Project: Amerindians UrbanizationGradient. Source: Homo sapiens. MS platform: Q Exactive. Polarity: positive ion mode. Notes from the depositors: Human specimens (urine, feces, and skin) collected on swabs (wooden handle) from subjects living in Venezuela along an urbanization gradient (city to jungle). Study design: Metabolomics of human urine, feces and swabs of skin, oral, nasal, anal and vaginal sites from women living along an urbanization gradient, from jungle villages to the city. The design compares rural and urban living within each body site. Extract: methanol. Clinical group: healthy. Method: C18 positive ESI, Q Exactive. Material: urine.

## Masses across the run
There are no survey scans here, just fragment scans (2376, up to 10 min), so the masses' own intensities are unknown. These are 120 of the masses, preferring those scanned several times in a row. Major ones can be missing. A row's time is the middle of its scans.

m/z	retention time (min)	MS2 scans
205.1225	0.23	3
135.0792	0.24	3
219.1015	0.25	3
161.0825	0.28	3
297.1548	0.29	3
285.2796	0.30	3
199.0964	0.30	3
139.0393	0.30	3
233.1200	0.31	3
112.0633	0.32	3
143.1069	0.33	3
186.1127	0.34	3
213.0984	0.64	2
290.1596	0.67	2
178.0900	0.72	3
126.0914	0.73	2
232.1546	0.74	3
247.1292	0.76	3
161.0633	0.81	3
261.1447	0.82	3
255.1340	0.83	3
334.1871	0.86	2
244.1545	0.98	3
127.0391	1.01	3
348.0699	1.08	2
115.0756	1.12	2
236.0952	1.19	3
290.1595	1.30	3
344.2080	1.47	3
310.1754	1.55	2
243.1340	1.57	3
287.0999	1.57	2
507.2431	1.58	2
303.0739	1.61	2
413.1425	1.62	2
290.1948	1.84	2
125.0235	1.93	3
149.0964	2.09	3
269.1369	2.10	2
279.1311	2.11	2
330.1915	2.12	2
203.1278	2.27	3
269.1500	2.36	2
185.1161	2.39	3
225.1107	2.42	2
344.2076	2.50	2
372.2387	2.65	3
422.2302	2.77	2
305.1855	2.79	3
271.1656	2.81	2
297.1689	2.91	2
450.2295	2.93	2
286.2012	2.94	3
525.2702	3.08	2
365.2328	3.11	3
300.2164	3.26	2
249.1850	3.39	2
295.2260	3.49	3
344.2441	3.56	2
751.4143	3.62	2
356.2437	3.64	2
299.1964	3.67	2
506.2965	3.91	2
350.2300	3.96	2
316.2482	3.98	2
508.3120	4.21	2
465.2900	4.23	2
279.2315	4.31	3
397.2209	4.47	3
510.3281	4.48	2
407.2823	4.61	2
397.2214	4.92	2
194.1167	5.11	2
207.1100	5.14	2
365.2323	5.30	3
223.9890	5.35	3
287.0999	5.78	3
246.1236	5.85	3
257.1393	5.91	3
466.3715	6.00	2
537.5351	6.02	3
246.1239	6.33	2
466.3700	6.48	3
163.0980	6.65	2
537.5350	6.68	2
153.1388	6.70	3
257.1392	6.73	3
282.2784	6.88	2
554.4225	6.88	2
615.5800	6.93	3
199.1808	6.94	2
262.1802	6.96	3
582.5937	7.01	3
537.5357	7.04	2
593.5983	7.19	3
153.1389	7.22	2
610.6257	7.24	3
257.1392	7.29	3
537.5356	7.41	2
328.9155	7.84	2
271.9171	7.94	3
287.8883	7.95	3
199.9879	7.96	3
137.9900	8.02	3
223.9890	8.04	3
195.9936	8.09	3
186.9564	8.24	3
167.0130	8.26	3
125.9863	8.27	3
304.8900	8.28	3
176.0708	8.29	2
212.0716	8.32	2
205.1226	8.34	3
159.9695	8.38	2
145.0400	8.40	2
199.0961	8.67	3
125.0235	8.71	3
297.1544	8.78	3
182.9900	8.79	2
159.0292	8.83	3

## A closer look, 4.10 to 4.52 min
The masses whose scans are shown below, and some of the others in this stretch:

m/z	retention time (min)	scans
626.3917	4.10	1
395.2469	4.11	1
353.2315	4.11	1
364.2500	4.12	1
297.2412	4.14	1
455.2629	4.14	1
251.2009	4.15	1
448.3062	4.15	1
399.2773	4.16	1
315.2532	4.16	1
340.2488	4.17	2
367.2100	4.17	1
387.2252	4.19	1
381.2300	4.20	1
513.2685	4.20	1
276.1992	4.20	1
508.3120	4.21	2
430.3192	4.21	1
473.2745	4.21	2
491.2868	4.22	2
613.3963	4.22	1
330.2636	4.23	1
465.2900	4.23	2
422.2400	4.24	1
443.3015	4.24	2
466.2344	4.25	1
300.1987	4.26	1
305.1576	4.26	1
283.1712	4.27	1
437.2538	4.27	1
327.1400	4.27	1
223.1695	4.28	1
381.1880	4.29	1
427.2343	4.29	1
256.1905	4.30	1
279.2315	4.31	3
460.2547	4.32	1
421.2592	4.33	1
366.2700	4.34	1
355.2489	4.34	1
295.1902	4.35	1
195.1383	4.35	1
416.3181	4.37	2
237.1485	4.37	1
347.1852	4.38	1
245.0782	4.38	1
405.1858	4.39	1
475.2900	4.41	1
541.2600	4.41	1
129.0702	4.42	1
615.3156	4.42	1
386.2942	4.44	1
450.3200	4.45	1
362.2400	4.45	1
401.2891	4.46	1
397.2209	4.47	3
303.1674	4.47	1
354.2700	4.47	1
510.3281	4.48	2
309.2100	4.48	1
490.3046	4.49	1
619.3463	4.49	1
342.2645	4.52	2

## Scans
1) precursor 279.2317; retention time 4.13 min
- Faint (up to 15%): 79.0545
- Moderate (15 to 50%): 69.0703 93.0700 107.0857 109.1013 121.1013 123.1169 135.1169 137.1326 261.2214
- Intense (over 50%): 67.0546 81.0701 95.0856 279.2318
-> Ion formula C18H31O2+; adduct and structure open. Class: Fatty Acyls.
Peak formulas, by exact mass: 279.2318 precursor; 261.2214 C18H29O+ loss of H2O; 137.1326 C10H17+; 135.1169 C10H15+; 123.1169 C9H15+; 121.1013 C9H13+; 109.1013 C8H13+; 107.0857 C8H11+; 95.0856 C7H11+; 93.0700 C7H9+; 81.0701 C6H9+; 79.0545 C6H7+; 69.0703 C5H9+; 67.0546 C5H7+

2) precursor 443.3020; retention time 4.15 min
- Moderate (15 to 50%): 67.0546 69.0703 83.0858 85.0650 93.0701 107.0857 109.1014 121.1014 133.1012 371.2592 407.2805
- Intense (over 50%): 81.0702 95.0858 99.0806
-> Best ion formula, uncertain: C24H43O7+. A better scan would help confirm this.
Peak formulas, by exact mass: 407.2805 C24H39O5+ loss of 2 H2O; 371.2592 C24H35O3+; 133.1012 C10H13+; 121.1014 C9H13+; 109.1014 C8H13+; 107.0857 C8H11+; 99.0806 C6H11O+; 95.0858 C7H11+; 93.0701 C7H9+; 85.0650 C5H9O+; 83.0858 C6H11+; 81.0702 C6H9+; 69.0703 C5H9+; 67.0546 C5H7+

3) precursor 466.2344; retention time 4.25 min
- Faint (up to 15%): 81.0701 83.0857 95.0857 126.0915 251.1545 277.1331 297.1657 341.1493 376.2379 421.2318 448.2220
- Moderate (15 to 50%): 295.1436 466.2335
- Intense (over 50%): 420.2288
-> Likely formula C26H31N3O5 ([M+H]+, ion C26H32N3O5+).
Peak formulas, by exact mass: 466.2335 precursor; 448.2220 C26H30N3O4+ loss of H2O; 420.2288 C25H30N3O3+ loss of CH2O2; 376.2379 C24H30N3O+ loss of C2H2O4; 341.1493 C19H21N2O4+; 297.1657 C23H21+; 295.1436 C18H19N2O2+; 277.1331 C18H17N2O+; 251.1545 C17H19N2+; 126.0915 C7H12NO+; 95.0857 C7H11+; 83.0857 C6H11+; 81.0701 C6H9+

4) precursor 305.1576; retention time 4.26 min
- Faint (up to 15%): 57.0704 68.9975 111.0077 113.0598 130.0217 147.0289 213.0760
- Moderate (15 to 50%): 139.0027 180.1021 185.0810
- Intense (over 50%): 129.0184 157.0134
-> Tentatively 5-butoxy-3-butoxycarbonyl-3-hydroxy-5-oxopentanoic acid, CCCCOC(=O)CC(O)(CC(=O)O)C(=O)OCCCC or a related isomer (C14H24O7, [M+H]+). Class: Carboxylic acids and derivatives.
Peak formulas, by exact mass: 185.0810 C9H13O4+; 157.0134 C6H5O5+; 147.0289 C5H7O5+; 129.0184 C5H5O4+; 57.0704 C4H9+
Chance of each structure for C14H24O7 [M+H]+: 0.36 5-butoxy-3-butoxycarbonyl-3-hydroxy-5-oxopentanoic acid, CCCCOC(=O)CC(O)(CC(=O)O)C(=O)OCCCC; 0.22 1,3-Dibutyl citrate, CCCCOC(=O)CC(O)(CC(=O)OCCCC)C(=O)O; 0.03 CCCCOC(=O)CC(O)(CC(=O)OCC)C(=O)OCC; 0.39 none of these

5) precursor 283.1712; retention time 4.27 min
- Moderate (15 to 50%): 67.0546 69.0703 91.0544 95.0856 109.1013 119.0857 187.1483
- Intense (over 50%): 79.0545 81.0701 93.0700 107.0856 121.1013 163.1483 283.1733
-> Low-mass fragments fit 163.1483 C12H19+, 121.1013 C9H13+, 119.0857 C9H11+, 109.1013 C8H13+, 107.0856 C8H11+, 95.0856 C7H11+, 93.0700 C7H9+, 91.0544 C7H7+, 81.0701 C6H9+, 79.0545 C6H7+, 69.0703 C5H9+, 67.0546 C5H7+. No confident formula. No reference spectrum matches.

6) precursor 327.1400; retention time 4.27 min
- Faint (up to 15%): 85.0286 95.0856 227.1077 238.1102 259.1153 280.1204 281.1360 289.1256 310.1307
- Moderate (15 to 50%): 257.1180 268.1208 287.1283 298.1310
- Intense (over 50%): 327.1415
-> Elutes with scan 4, and together they fit one molecule, C14H24O7, as [M+H]+ there and [M+Na]+ here. So this ion is probably C14H24NaO7+.

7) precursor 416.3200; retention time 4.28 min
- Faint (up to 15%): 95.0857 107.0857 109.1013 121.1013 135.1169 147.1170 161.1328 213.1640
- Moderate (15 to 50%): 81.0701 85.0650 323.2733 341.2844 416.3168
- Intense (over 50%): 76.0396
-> Low-mass fragments fit 161.1328 C12H17+, 147.1170 C11H15+, 135.1169 C10H15+, 121.1013 C9H13+, 109.1013 C8H13+, 107.0857 C8H11+, 95.0857 C7H11+, 85.0650 C5H9O+, 81.0701 C6H9+, 76.0396 C2H6NO2+. No confident formula. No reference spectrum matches.

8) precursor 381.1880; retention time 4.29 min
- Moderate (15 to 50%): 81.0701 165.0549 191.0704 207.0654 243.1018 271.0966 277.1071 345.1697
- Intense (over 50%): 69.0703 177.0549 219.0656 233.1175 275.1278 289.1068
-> Low-mass fragments fit 81.0701 C6H9+, 69.0703 C5H9+. No confident formula. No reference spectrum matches.

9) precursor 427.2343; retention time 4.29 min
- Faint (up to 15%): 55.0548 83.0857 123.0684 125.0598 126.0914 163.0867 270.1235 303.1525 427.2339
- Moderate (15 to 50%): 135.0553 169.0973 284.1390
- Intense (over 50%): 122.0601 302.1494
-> Likely formula C23H30N4O4 ([M+H]+, ion C23H31N4O4+).
Peak formulas, by exact mass: 427.2339 precursor; 302.1494 C16H20N3O3+; 284.1390 C16H18N3O2+; 270.1235 C15H16N3O2+; 169.0973 C8H13N2O2+; 163.0867 C9H11N2O+; 135.0553 C7H7N2O+; 126.0914 C7H12NO+; 125.0598 C7H9O2+; 123.0684 C7H9NO+•; 122.0601 C7H8NO+; 83.0857 C6H11+; 55.0548 C4H7+

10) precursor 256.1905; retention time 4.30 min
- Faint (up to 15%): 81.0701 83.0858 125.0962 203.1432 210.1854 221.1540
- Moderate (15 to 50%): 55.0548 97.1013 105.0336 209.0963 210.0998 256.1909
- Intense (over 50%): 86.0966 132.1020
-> Ion formula C14H26NO3+; adduct and structure open. Class: Carboxylic acids and derivatives.
Peak formulas, by exact mass: 256.1909 precursor; 221.1540 C14H21O2+ loss of H2O + NH3; 210.1854 C13H24NO+ loss of CH2O2; 203.1432 C14H19O+ loss of 2 H2O + NH3; 132.1020 C6H14NO2+; 125.0962 C8H13O+; 105.0336 C7H5O+; 97.1013 C7H13+; 86.0966 C5H12N+; 83.0858 C6H11+; 81.0701 C6H9+; 55.0548 C4H7+

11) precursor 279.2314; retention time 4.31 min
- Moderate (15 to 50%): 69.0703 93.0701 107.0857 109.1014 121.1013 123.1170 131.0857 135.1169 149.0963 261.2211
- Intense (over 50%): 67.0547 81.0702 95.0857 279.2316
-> Ion formula C18H31O2+; adduct and structure open.
Peak formulas, by exact mass: 279.2316 precursor; 261.2211 C18H29O+ loss of H2O; 149.0963 C10H13O+; 135.1169 C10H15+; 131.0857 C10H11+; 123.1170 C9H15+; 121.1013 C9H13+; 109.1014 C8H13+; 107.0857 C8H11+; 95.0857 C7H11+; 93.0701 C7H9+; 81.0702 C6H9+; 69.0703 C5H9+; 67.0547 C5H7+

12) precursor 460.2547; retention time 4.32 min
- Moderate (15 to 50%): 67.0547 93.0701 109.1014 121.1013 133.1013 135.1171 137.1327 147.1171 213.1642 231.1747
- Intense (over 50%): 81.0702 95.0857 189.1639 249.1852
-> Likely formula C22H34O9 ([M+NH4]+, ion C22H38NO9+).
Peak formulas, by exact mass: 249.1852 C16H25O2+; 231.1747 C16H23O+; 213.1642 C16H21+; 189.1639 C14H21+; 147.1171 C11H15+; 137.1327 C10H17+; 135.1171 C10H15+; 133.1013 C10H13+; 121.1013 C9H13+; 109.1014 C8H13+; 95.0857 C7H11+; 93.0701 C7H9+; 81.0702 C6H9+; 67.0547 C5H7+

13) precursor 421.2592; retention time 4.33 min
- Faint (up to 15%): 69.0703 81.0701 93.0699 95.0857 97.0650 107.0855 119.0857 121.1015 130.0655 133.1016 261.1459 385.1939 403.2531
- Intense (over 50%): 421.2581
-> Best ion formula, uncertain: C24H37O6+.
Peak formulas, by exact mass: 421.2581 precursor; 133.1016 C10H13+; 121.1015 C9H13+; 119.0857 C9H11+; 107.0855 C8H11+; 97.0650 C6H9O+; 95.0857 C7H11+; 93.0699 C7H9+; 81.0701 C6H9+; 69.0703 C5H9+
Chance of each structure for C24H36O6 [M+H]+: 0.15 CCCC(=O)OC1CC2C(C)(C)CCCC2(C)C2CCC3C(=O)OC4OC(O)C12C43; 0.85 none of these

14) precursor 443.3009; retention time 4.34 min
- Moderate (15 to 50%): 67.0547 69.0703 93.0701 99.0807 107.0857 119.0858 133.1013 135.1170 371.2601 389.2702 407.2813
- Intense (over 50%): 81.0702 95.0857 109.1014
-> Best ion formula, uncertain: C24H43O7+. Another ion of the same compound would help confirm this.
Peak formulas, by exact mass: 407.2813 C24H39O5+ loss of 2 H2O; 389.2702 C24H37O4+ loss of 3 H2O; 371.2601 C24H35O3+; 135.1170 C10H15+; 133.1013 C10H13+; 119.0858 C9H11+; 109.1014 C8H13+; 107.0857 C8H11+; 99.0807 C6H11O+; 95.0857 C7H11+; 93.0701 C7H9+; 81.0702 C6H9+; 69.0703 C5H9+; 67.0547 C5H7+

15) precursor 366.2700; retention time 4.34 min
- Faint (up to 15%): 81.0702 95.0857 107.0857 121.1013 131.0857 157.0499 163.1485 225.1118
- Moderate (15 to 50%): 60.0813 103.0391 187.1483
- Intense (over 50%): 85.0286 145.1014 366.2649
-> Low-mass fragments fit 163.1485 C12H19+, 145.1014 C11H13+, 131.0857 C10H11+, 121.1013 C9H13+, 107.0857 C8H11+, 103.0391 C4H7O3+, 95.0857 C7H11+, 85.0286 C4H5O2+, 81.0702 C6H9+, 60.0813 C3H10N+. No confident formula. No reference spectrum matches.

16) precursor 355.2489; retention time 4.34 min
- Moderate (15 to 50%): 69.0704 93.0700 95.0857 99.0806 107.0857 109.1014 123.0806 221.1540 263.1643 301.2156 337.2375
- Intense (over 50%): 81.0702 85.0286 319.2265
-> Likely formula C20H34O5 ([M+H]+, ion C20H35O5+).
Peak formulas, by exact mass: 337.2375 C20H33O4+ loss of H2O; 319.2265 C20H31O3+ loss of 2 H2O; 301.2156 C20H29O2+ loss of 3 H2O; 221.1540 C14H21O2+; 123.0806 C8H11O+; 109.1014 C8H13+; 107.0857 C8H11+; 99.0806 C6H11O+; 95.0857 C7H11+; 93.0700 C7H9+; 85.0286 C4H5O2+; 81.0702 C6H9+; 69.0704 C5H9+
Chance of each structure for C20H34O5 [M+H]+: 0.09 CCC1OC(=O)C(C)=CC(C)C(O)C(C)CCC(=O)C(C)C(O)C1C; 0.08 CCC1OC(=O)C(C)C(O)C(C)C(O)C(C)CCC(=O)C(C)=CC1C; 0.83 none of these

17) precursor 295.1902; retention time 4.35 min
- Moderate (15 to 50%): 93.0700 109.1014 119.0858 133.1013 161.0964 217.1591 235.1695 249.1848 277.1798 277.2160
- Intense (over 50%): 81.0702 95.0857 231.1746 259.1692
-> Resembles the [M+H-H2O]+ spectrum of FA 18:2;O3 (m/z 311.2217); the precursor differs by -CH4. That gives C17H27O4+. Treat the relationship as a lead only.
Peak formulas, by exact mass: 277.1798 C17H25O3+ loss of H2O; 259.1692 C17H23O2+ loss of 2 H2O; 235.1695 C15H23O2+ loss of C2H4O2; 161.0964 C11H13O+; 133.1013 C10H13+; 119.0858 C9H11+; 109.1014 C8H13+; 95.0857 C7H11+; 93.0700 C7H9+; 81.0702 C6H9+

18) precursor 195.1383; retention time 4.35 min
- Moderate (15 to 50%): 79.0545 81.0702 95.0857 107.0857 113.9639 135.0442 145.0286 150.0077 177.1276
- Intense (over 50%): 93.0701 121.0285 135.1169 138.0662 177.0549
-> Losses from the precursor: H2O to 177.1276, C2H4O2 to 135.1169. Low-mass fragments fit 138.0662 C6H8N3O+, 135.1169 C10H15+, 107.0857 C8H11+, 95.0857 C7H11+, 93.0701 C7H9+, 81.0702 C6H9+, 79.0545 C6H7+. No confident formula. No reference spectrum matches.

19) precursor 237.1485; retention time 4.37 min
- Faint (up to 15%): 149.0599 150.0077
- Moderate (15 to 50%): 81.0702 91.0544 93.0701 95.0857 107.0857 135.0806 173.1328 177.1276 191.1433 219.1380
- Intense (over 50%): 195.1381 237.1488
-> Ion formula C14H21O3+; adduct and structure open.
Peak formulas, by exact mass: 237.1488 precursor; 219.1380 C14H19O2+ loss of H2O; 195.1381 C12H19O2+ loss of C2H2O; 191.1433 C13H19O+ loss of CH2O2; 177.1276 C12H17O+ loss of C2H4O2; 173.1328 C13H17+ loss of CH2O2 + H2O; 149.0599 C9H9O2+ loss of C5H12O; 135.0806 C9H11O+; 107.0857 C8H11+; 95.0857 C7H11+; 93.0701 C7H9+; 91.0544 C7H7+; 81.0702 C6H9+

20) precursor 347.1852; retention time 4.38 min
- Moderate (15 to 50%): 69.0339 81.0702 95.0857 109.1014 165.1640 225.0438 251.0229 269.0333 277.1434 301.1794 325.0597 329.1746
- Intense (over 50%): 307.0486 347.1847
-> Ion formula C20H27O5+; adduct and structure open.
Peak formulas, by exact mass: 347.1847 precursor; 329.1746 C20H25O4+ loss of H2O; 301.1794 C19H25O3+ loss of CH2O2; 277.1434 C16H21O4+ loss of C4H6O; 165.1640 C12H21+; 109.1014 C8H13+; 95.0857 C7H11+; 81.0702 C6H9+; 69.0339 C4H5O+
Chance of each structure for C20H26O5 [M+H]+: 0.14 17-hydroxyjolkinolide B, CC1(C)CCCC2(C)C1CCC13OC1C1=C(CO)C(=O)OC14OC4C23; 0.07 CC1CC12C(=O)OC(=O)C1=C(C(=O)CC3C(C)(C)CCCC13C)C2O; 0.79 none of these

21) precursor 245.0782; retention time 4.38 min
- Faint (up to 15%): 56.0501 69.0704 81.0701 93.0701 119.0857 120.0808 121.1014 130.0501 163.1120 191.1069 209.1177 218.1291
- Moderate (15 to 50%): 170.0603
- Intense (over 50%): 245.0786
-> Low-mass fragments fit 130.0501 C5H8NO3+, 121.1014 C9H13+, 119.0857 C9H11+, 93.0701 C7H9+, 81.0701 C6H9+, 69.0704 C5H9+, 56.0501 C3H6N+. No confident formula. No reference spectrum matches.

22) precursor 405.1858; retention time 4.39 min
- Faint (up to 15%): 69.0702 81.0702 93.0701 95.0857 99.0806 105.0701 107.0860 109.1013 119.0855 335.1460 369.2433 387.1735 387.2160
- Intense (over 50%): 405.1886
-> Low-mass fragments fit 119.0855 C9H11+, 109.1013 C8H13+, 107.0860 C8H11+, 105.0701 C8H9+, 99.0806 C6H11O+, 95.0857 C7H11+, 93.0701 C7H9+, 81.0702 C6H9+, 69.0702 C5H9+. Ranked ion formulas (unconfirmed): C21H27ClFN4O+, score 0.39. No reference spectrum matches.

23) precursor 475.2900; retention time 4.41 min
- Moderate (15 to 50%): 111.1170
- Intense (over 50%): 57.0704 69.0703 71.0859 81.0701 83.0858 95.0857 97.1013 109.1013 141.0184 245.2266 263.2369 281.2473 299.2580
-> Best ion formula, uncertain: C24H43O9+. A better scan would help confirm this.
Peak formulas, by exact mass: 299.2580 C18H35O3+; 281.2473 C18H33O2+; 263.2369 C18H31O+; 245.2266 C18H29+; 141.0184 C6H5O4+; 111.1170 C8H15+; 109.1013 C8H13+; 97.1013 C7H13+; 95.0857 C7H11+; 83.0858 C6H11+; 81.0701 C6H9+; 71.0859 C5H11+; 69.0703 C5H9+; 57.0704 C4H9+

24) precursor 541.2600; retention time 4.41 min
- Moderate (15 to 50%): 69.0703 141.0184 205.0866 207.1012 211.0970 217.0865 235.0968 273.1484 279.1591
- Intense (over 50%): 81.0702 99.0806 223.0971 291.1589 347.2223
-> Low-mass fragments fit 99.0806 C6H11O+, 81.0702 C6H9+, 69.0703 C5H9+. Ranked ion formulas (unconfirmed): C34H37O6+, score 0.43. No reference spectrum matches.

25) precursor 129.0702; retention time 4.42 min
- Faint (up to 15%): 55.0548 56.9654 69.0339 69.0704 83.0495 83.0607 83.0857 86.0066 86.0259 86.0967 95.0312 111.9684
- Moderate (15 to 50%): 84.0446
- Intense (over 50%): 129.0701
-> Best ion formula, uncertain: C10H9+.

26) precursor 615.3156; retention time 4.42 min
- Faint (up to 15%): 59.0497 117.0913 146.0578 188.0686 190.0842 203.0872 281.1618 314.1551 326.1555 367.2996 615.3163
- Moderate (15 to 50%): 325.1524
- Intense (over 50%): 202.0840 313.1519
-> [M+Na]+ of C33H44N4O6, probably Urobilinogen, CCC1=C(C)C(Cc2[nH]c(Cc3[nH]c(CC4NC(=O)C(C)=C4CC)c(C)c3CCC(=O)O)c(CCC(=O)O)c2C)NC1=O. Class: Tetrapyrroles and derivatives.
Peak formulas, by exact mass: 615.3163 precursor; 202.0840 C10H13NNaO2+; 190.0842 C9H13NNaO2+; 146.0578 C7H9NNaO+; 59.0497 C3H7O+
Chance of each structure for C33H44N4O6 [M+Na]+: 0.73 Urobilinogen, CCC1=C(C)C(Cc2[nH]c(Cc3[nH]c(CC4NC(=O)C(C)=C4CC)c(C)c3CCC(=O)O)c(CCC(=O)O)c2C)NC1=O; 0.08 CCC1=C(C)C(Cc2[nH]c(Cc3[nH]c(CC4NC(=O)C(CC)=C4C)c(C)c3CCC(=O)O)c(CCC(=O)O)c2C)NC1=O; 0.19 none of these

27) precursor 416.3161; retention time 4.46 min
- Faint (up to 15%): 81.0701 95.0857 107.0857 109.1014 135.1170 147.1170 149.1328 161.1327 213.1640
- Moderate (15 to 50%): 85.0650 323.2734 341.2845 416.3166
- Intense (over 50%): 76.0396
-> Ion formula C26H42NO3+; adduct and structure open.
Peak formulas, by exact mass: 416.3166 precursor; 341.2845 C24H37O+ loss of C2H5NO2; 323.2734 C24H35+ loss of C2H7NO3; 213.1640 C16H21+; 161.1327 C12H17+; 149.1328 C11H17+; 147.1170 C11H15+; 135.1170 C10H15+; 109.1014 C8H13+; 107.0857 C8H11+; 95.0857 C7H11+; 85.0650 C5H9O+; 81.0701 C6H9+; 76.0396 C2H6NO2+

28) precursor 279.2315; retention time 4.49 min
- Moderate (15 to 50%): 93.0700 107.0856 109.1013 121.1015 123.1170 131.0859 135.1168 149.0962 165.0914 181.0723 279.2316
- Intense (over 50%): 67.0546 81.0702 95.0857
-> Ion formula C18H31O2+; adduct and structure open.
Peak formulas, by exact mass: 279.2316 precursor; 165.0914 C10H13O2+; 149.0962 C10H13O+; 135.1168 C10H15+; 131.0859 C10H11+; 123.1170 C9H15+; 121.1015 C9H13+; 109.1013 C8H13+; 107.0856 C8H11+; 95.0857 C7H11+; 93.0700 C7H9+; 81.0702 C6H9+; 67.0546 C5H7+

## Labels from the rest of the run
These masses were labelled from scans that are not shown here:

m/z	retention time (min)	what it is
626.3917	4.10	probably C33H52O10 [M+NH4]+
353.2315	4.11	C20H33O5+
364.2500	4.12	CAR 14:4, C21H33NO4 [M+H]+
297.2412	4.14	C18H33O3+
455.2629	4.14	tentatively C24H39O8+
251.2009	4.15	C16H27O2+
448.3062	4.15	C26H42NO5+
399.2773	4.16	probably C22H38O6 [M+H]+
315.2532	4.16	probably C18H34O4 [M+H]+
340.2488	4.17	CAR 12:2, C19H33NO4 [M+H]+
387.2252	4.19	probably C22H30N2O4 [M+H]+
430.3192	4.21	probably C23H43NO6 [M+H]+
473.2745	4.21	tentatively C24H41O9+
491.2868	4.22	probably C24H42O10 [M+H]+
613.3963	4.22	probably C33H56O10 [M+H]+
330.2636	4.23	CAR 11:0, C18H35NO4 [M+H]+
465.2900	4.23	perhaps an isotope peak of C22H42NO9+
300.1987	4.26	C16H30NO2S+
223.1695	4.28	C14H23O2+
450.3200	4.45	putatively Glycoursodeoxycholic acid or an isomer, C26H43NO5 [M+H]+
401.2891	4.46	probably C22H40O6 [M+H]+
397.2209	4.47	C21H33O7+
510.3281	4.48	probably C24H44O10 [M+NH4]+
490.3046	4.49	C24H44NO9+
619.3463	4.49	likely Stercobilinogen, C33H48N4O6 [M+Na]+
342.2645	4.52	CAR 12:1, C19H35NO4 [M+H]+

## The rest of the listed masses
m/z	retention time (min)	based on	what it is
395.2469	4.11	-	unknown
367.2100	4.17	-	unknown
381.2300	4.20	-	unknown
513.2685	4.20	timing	probably [M+Na]+ of the molecule that gives 491.2868 (C24H42O10)
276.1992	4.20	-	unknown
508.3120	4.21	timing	probably [M+NH4]+ of the molecule that gives 491.2868 (C24H42O10)
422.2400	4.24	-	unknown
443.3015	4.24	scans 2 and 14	tentatively C24H43O7+
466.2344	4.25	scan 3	probably C26H31N3O5 [M+H]+
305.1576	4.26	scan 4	tentatively 5-butoxy-3-butoxycarbonyl-3-hydroxy-5-oxopentanoic acid or an isomer, C14H24O7 [M+H]+
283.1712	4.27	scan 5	unknown
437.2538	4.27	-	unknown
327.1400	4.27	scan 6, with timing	probably [M+Na]+ of the molecule that gives 305.1576 (C14H24O7)
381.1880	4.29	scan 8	unknown
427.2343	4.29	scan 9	probably C23H30N4O4 [M+H]+
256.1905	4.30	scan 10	C14H26NO3+
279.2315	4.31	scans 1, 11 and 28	C18H31O2+
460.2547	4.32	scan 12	probably C22H34O9 [M+NH4]+
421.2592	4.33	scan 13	tentatively C24H37O6+
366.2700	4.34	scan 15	unknown
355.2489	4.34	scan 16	probably C20H34O5 [M+H]+
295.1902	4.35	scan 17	C17H27O4+
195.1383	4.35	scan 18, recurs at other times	unknown (perhaps background, or a peak's tail)
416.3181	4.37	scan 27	C26H42NO3+
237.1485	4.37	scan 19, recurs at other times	C14H21O3+ (perhaps background, or a peak's tail)
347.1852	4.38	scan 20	C20H27O5+
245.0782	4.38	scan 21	unknown
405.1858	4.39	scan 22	unknown
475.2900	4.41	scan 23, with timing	probably [M+H-H2O]+ of the molecule that gives 510.3281 (C24H44O10)
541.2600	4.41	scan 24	unknown
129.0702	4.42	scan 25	tentatively C10H9+
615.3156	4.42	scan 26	likely Urobilinogen, C33H44N4O6 [M+Na]+
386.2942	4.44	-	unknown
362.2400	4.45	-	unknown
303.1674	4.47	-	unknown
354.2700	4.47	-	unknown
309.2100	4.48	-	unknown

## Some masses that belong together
- At 4.22 min, 3 masses probably come from one molecule, C24H42O10: 491.2868 [M+H]+, 513.2685 [M+Na]+ and 508.3120 [M+NH4]+.
- At 4.26 min, 2 masses probably come from one molecule, tentatively 5-butoxy-3-butoxycarbonyl-3-hydroxy-5-oxopentanoic acid or an isomer (C14H24O7): 305.1576 [M+H]+ and 327.1400 [M+Na]+.
- At 4.48 min, 2 masses probably come from one molecule, C24H44O10: 510.3281 [M+NH4]+ and 475.2900 [M+H-H2O]+.